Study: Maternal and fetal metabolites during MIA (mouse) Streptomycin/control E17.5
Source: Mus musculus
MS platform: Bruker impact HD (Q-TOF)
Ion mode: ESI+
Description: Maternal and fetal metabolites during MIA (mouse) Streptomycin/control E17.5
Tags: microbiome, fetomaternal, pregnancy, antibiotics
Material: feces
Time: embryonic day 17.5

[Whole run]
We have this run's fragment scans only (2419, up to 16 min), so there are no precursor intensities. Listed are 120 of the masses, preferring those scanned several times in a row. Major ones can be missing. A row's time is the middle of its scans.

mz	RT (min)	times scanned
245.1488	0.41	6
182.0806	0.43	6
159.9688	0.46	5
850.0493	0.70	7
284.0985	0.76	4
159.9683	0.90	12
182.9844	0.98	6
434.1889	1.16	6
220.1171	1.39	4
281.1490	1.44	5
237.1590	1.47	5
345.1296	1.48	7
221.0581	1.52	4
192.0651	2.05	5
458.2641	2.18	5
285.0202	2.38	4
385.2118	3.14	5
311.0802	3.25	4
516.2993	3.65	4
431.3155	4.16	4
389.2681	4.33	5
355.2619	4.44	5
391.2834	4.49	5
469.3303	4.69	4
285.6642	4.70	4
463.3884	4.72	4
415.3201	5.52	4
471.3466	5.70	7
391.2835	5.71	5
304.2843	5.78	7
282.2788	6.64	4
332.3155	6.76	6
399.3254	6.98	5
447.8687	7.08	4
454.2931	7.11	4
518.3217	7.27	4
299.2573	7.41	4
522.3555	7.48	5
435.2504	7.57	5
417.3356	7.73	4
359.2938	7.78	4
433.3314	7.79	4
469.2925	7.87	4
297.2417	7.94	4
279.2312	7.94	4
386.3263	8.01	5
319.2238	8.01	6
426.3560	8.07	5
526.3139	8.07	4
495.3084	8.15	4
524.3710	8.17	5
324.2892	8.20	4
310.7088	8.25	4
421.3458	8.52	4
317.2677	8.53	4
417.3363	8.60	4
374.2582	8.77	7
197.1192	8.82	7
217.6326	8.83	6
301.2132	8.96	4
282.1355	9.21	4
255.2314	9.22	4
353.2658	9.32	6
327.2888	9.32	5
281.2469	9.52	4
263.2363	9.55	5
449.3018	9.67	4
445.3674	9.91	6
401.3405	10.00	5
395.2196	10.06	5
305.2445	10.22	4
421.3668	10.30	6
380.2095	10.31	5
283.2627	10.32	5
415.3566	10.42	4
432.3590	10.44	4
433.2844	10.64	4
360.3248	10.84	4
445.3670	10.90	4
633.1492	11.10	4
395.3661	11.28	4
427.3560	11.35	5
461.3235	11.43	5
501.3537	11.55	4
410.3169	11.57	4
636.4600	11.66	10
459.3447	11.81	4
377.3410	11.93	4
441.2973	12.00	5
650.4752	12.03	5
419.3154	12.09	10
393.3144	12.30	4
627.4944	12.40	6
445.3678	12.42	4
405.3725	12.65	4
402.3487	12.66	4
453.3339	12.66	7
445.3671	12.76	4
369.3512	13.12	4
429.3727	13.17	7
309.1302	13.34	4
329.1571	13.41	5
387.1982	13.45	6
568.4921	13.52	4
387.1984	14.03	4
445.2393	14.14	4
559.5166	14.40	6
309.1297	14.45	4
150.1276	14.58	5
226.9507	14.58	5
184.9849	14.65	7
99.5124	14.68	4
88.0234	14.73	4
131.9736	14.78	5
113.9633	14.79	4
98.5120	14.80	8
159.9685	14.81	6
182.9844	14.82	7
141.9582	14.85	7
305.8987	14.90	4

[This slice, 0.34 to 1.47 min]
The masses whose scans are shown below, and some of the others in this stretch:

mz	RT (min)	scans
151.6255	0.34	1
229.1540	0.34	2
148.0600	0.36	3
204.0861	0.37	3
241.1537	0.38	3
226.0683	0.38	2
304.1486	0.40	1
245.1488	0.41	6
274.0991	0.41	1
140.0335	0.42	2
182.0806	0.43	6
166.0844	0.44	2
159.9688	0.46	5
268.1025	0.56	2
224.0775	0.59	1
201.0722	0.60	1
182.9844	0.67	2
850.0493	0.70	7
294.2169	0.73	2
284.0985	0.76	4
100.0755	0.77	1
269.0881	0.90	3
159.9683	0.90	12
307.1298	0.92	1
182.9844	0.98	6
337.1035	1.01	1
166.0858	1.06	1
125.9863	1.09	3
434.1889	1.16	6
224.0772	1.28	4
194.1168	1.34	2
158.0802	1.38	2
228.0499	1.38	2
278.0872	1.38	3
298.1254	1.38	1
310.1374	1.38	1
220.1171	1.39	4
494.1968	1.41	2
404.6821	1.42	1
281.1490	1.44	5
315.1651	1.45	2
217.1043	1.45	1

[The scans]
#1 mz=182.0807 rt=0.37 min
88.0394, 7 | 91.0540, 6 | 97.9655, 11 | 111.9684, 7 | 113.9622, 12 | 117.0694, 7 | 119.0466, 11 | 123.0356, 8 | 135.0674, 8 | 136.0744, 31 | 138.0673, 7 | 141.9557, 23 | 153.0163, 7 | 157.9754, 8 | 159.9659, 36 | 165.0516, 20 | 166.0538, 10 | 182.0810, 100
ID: Ion formula C9H12NO3+; adduct and structure open.

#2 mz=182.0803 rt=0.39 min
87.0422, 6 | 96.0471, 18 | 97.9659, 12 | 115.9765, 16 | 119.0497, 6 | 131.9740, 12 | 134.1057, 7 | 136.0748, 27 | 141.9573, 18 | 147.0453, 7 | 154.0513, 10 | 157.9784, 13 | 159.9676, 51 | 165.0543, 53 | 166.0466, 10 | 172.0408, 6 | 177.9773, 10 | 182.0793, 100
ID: [M+H]+ of C9H11NO3, probably Tyrosine, NC(Cc1ccc(O)cc1)C(=O)O.

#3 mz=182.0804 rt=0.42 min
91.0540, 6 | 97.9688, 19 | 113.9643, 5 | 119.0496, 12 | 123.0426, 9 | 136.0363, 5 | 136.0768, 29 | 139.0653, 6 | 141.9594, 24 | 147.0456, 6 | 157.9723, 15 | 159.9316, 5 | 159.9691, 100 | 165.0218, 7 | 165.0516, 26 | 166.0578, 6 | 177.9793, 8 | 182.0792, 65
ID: Tentative composition C9H12NO3+. A better scan would help confirm this. Some main peaks are unassigned, so the spectrum may be mixed.

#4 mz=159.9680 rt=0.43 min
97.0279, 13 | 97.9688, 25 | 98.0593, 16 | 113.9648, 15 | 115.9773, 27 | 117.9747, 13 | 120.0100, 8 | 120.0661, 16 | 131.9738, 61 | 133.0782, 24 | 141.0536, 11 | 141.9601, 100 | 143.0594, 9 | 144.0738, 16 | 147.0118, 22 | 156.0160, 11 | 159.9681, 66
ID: Precursor loses CO to 131.9738, CO2 to 115.9773.

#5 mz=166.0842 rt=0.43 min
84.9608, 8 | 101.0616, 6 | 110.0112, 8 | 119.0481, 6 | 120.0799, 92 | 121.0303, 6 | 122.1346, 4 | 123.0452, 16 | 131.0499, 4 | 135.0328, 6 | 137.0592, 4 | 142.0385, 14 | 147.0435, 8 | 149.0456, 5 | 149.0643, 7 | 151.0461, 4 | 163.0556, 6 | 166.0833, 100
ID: By mass alone: 120.0799 C8H10N+. Commonly read as 120.0799 (phenylalanine immonium), though other structures fit.

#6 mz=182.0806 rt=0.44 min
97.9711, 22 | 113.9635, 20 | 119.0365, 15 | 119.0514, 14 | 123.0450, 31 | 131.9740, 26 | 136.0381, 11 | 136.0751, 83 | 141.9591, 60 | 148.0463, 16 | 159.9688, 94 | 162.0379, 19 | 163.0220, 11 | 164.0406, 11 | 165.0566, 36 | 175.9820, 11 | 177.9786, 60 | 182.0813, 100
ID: Ion formula C9H12NO3+; adduct and structure open. A better scan would help confirm this. Some main peaks are unassigned, so the spectrum may be mixed.

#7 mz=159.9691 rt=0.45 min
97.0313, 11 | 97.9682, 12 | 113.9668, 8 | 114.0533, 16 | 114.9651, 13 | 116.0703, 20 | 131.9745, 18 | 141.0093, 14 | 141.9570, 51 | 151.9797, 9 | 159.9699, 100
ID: Reads as inorganic or metal-containing ion.

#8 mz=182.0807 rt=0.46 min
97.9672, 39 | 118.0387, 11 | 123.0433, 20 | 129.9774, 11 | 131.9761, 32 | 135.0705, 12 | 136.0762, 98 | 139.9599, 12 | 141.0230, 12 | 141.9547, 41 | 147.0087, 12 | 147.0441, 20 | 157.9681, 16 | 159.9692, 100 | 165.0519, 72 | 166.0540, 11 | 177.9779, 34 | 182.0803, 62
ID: Ion formula C9H12NO3+; adduct and structure open. A better scan would help confirm this. Some main peaks are unassigned, so the spectrum may be mixed.

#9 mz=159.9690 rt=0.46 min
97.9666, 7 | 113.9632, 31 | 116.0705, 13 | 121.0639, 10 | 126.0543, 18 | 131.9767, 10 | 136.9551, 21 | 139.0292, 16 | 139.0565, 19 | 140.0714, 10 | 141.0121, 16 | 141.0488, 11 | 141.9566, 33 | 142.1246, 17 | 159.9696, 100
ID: Tentative composition C4H2NO4S+. A better scan would help confirm this.

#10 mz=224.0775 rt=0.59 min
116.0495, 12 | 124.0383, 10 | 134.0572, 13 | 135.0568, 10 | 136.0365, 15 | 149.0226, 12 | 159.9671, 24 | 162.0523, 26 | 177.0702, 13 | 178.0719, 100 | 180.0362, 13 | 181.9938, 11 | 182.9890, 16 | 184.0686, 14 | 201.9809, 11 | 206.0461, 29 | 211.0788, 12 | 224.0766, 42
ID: Tentative composition C8H10N5O3+.

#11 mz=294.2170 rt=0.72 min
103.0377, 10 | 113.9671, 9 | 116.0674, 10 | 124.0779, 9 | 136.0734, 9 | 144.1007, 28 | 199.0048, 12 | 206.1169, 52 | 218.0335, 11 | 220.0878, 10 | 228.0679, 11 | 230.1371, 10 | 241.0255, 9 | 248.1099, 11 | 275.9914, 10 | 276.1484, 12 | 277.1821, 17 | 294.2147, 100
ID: Unassigned.

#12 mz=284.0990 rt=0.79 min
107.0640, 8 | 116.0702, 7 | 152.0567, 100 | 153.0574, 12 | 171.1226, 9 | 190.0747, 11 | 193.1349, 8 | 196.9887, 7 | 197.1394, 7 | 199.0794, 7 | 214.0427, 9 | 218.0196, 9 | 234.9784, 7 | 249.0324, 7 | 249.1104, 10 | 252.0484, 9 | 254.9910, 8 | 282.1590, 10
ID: Ion C10H14N5O5+, likely [M+H]+ of C10H13N5O5; structure open.
Annotated peaks:
  m/z 152.0567 C5H6N5O+
  m/z 116.0702 C5H10NO2+

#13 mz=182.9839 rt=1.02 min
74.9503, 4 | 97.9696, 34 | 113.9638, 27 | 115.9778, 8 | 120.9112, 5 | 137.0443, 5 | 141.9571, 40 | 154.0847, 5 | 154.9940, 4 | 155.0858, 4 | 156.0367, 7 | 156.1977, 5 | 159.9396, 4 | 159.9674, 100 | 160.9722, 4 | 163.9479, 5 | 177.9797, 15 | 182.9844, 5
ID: Reads as inorganic or metal-containing ion.

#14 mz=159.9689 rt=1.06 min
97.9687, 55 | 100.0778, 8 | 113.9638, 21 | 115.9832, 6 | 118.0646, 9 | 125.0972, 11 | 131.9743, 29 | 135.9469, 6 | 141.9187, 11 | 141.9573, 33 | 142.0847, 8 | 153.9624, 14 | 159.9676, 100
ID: Reads as inorganic or metal-containing ion.

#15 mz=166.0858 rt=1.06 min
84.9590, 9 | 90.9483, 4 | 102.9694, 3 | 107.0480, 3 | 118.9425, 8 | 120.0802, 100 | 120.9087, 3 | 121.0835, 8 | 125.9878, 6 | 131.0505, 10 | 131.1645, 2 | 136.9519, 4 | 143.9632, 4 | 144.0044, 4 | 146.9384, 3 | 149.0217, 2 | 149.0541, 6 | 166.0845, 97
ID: Ion formula C9H12NO2+; adduct and structure open.
Chance of each structure:
  0.29 Cinnamic acid, O=C(O)C=Cc1ccccc1 as [M+NH4]+
  0.12 Phenylalanine, NC(Cc1ccccc1)C(=O)O as [M+H]+
  0.59 other
Annotated peaks:
  m/z 166.0845 C9H12NO2+ (precursor)
  m/z 120.0802 C8H10N+ (CH2O2 lost)

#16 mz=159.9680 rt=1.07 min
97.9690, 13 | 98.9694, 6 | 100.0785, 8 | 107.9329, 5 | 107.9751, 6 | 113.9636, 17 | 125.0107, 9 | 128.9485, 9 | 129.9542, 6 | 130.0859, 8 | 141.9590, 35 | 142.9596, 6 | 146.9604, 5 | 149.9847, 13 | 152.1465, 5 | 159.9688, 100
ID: Reads as inorganic or metal-containing ion.

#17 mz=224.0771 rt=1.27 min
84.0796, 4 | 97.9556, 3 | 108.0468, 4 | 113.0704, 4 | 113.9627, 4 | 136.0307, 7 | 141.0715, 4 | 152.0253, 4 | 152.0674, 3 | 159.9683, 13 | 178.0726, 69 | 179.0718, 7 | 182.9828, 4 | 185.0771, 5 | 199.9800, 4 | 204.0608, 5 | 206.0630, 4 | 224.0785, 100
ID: Ion C8H10N5O3+, likely [M+H]+ of C8H9N5O3; structure open. A better scan would help confirm this.
Chance of each structure for C8H9N5O3 [M+H]+:
  0.31 N2-Carboxyethyl-guanine, O=C(O)CCNc1nc2nc[nH]c2c(=O)[nH]1
  0.08 2-[(6-oxo-1,7-dihydropurin-2-yl)amino]propanoic acid, CC(Nc1nc2nc[nH]c2c(=O)[nH]1)C(=O)O
  0.61 other
Annotated peaks:
  m/z 224.0785 C8H10N5O3+ (precursor)
  m/z 178.0726 C7H8N5O+ (CH2O2 lost)
  m/z 113.0704 C5H9N2O+
  m/z 84.0796 C5H10N+

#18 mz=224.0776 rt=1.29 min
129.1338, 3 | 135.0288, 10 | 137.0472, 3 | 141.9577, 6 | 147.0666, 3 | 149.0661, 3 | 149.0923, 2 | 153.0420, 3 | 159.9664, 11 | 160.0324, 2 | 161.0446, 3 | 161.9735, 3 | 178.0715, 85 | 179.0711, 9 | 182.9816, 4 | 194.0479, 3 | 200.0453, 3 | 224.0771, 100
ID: Ion C8H10N5O3+, likely [M+H]+ of C8H9N5O3; structure open. A better scan would help confirm this.
Chance of each structure for C8H9N5O3 [M+H]+:
  0.31 N2-Carboxyethyl-guanine, O=C(O)CCNc1nc2nc[nH]c2c(=O)[nH]1
  0.08 2-[(6-oxo-1,7-dihydropurin-2-yl)amino]propanoic acid, CC(Nc1nc2nc[nH]c2c(=O)[nH]1)C(=O)O
  0.61 other
Annotated peaks:
  m/z 224.0771 C8H10N5O3+ (precursor)
  m/z 178.0715 C7H8N5O+ (CH2O2 lost)
  m/z 135.0288 C5H3N4O+ (C3H7NO2 lost)

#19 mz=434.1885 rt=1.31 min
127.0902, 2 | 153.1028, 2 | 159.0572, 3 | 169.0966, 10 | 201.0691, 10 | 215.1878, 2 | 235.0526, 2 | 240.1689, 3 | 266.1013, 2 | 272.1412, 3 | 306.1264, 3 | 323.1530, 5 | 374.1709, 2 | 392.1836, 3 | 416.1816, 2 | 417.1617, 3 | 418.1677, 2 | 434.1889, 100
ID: Tentative composition C25H28N3O2S+.
Annotated peaks:
  m/z 434.1889 C25H28N3O2S+ (precursor)
  m/z 417.1617 C25H25N2O2S+ (NH3 lost)
  m/z 323.1530 C23H19N2+
  m/z 169.0966 C8H13N2O2+

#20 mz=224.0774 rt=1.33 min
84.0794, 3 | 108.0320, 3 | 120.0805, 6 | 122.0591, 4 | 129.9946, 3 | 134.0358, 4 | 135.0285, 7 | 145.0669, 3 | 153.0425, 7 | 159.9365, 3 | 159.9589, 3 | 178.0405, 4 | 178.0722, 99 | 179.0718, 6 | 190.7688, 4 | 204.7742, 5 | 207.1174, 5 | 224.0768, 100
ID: Ion C8H10N5O3+, likely [M+H]+ of C8H9N5O3; structure open.
Chance of each structure for C8H9N5O3 [M+H]+:
  0.43 N2-Carboxyethyl-guanine, O=C(O)CCNc1nc2nc[nH]c2c(=O)[nH]1
  0.11 2-[(6-oxo-1,7-dihydropurin-2-yl)amino]propanoic acid, CC(Nc1nc2nc[nH]c2c(=O)[nH]1)C(=O)O
  0.46 other
Annotated peaks:
  m/z 224.0768 C8H10N5O3+ (precursor)
  m/z 178.0722 C7H8N5O+ (CH2O2 lost)

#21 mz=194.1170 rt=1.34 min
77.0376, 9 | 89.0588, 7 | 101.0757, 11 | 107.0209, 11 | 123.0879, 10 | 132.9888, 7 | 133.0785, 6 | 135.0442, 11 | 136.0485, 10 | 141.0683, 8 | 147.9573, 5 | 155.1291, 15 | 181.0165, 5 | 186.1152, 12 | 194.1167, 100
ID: Tentative composition C11H16NO2+.

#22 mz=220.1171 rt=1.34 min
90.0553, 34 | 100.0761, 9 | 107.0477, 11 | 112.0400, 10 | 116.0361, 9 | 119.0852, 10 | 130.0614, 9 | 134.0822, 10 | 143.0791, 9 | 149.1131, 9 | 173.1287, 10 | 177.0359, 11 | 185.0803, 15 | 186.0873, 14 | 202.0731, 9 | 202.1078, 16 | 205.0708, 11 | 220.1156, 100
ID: Precursor loses H2O + NH3 to 185.0803. By mass alone: 90.0553 C3H8NO2+.

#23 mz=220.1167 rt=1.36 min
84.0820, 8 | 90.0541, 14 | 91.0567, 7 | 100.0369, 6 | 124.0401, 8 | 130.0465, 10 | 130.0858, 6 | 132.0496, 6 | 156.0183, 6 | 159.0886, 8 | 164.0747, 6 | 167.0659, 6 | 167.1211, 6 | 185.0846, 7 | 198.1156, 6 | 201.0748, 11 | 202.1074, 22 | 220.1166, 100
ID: Ion formula C9H18NO5+; adduct and structure open. A better scan would help confirm this.

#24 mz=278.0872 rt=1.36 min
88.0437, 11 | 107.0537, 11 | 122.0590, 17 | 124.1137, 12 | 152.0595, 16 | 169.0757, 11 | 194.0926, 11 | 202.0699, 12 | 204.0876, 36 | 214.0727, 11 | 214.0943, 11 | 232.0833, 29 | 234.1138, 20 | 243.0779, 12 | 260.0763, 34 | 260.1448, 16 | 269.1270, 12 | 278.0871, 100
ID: Precursor loses H2O to 260.0763, C2H2O3 to 204.0876.

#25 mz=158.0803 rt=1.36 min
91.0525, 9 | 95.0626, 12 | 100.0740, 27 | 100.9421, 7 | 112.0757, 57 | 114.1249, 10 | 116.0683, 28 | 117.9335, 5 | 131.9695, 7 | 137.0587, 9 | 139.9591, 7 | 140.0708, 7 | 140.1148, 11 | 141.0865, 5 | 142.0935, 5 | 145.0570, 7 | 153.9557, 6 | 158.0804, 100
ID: Tentative composition C7H12NO3+. A better scan would help confirm this.

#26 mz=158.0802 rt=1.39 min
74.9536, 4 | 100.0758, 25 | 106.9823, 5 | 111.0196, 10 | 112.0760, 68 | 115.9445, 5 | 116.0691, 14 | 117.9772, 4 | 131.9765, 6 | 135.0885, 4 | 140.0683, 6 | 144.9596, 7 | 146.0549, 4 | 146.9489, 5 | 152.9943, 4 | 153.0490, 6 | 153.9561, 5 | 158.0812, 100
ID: Precursor loses C2H2O to 116.0691. By mass alone: 112.0760 C6H10NO+, 100.0758 C5H10NO+.

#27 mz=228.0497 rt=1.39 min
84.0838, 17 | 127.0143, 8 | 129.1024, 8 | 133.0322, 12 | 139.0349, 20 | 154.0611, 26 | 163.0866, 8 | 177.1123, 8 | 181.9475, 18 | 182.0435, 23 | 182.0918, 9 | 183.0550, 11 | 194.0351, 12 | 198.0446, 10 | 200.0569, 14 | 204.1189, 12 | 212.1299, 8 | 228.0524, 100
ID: Precursor loses CH2O2 to 182.0435.

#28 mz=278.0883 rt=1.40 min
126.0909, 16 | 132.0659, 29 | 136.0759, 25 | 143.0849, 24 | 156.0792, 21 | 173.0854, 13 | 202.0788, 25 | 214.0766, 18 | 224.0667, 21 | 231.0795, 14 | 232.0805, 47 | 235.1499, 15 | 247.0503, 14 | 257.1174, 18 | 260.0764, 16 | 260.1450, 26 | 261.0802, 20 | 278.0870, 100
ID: Precursor loses H2O to 260.0764. By mass alone: 143.0849 C11H11+, 136.0759 C8H10NO+, 126.0909 C7H12NO+. Commonly read as 136.0759 (tyrosine immonium), though other structures fit.

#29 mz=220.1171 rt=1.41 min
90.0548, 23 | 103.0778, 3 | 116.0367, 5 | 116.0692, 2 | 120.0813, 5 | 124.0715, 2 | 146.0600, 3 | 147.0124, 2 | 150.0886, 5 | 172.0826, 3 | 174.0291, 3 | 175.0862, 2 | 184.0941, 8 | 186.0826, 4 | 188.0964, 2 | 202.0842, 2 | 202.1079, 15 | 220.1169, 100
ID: Tentatively pantothenic acid, CC(C)(CO)C(O)C(=O)NCCC(=O)O (C9H17NO5, [M+H]+).

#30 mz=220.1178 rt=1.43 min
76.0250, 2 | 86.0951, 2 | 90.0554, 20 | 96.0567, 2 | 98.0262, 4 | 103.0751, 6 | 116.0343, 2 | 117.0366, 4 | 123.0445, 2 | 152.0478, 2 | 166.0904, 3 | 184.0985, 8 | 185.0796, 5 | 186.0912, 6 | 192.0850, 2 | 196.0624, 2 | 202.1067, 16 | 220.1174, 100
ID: Tentatively pantothenic acid, CC(C)(CO)C(O)C(=O)NCCC(=O)O (C9H17NO5, [M+H]+).
Chance of each structure for C9H17NO5 [M+H]+:
  0.58 pantothenic acid, CC(C)(CO)C(O)C(=O)NCCC(=O)O
  0.15 Hyacinthacine c4, CC1C(O)C(O)C2C(O)C(O)C(CO)N12
  0.04 3-[(2,4-dihydroxy-4-methylpentanoyl)amino]propanoic acid, CC(C)(O)CC(O)C(=O)NCCC(=O)O
  0.23 other
Annotated peaks:
  m/z 220.1174 C9H18NO5+ (precursor)
  m/z 202.1067 C9H16NO4+ (H2O lost)
  m/z 185.0796 C9H13O4+ (H2O + NH3 lost)
  m/z 123.0445 C7H7O2+
  m/z 116.0343 C4H6NO3+
  m/z 103.0751 C5H11O2+
  m/z 90.0554 C3H8NO2+

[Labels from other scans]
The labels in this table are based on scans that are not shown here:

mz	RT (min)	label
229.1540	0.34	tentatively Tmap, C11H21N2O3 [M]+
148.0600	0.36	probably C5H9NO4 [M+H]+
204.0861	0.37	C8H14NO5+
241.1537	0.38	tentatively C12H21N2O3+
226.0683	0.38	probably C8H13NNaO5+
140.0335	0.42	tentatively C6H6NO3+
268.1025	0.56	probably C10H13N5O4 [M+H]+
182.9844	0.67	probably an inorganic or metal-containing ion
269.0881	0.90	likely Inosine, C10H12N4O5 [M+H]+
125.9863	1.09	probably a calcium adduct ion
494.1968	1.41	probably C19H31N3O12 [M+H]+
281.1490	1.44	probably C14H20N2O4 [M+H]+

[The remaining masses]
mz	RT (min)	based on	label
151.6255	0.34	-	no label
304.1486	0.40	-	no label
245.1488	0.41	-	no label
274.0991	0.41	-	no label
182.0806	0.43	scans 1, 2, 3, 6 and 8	likely Tyrosine, C9H11NO3 [M+H]+
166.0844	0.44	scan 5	no label
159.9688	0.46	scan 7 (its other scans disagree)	probably an inorganic or metal-containing ion
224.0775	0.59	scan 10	tentatively C8H10N5O3+
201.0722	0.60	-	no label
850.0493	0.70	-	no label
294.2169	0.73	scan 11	no label
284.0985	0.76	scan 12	probably C10H13N5O5 [M+H]+
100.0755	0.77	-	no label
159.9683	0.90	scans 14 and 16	probably an inorganic or metal-containing ion
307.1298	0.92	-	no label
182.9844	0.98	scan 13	probably an inorganic or metal-containing ion
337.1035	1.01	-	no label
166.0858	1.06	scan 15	C9H12NO2+
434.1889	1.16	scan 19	tentatively C25H28N3O2S+
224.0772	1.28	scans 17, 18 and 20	probably C8H9N5O3 [M+H]+
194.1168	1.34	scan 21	tentatively C11H16NO2+
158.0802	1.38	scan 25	tentatively C7H12NO3+
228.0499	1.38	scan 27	no label
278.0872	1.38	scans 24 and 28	no label
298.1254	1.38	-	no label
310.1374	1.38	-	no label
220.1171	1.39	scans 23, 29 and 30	tentatively pantothenic acid, C9H17NO5 [M+H]+
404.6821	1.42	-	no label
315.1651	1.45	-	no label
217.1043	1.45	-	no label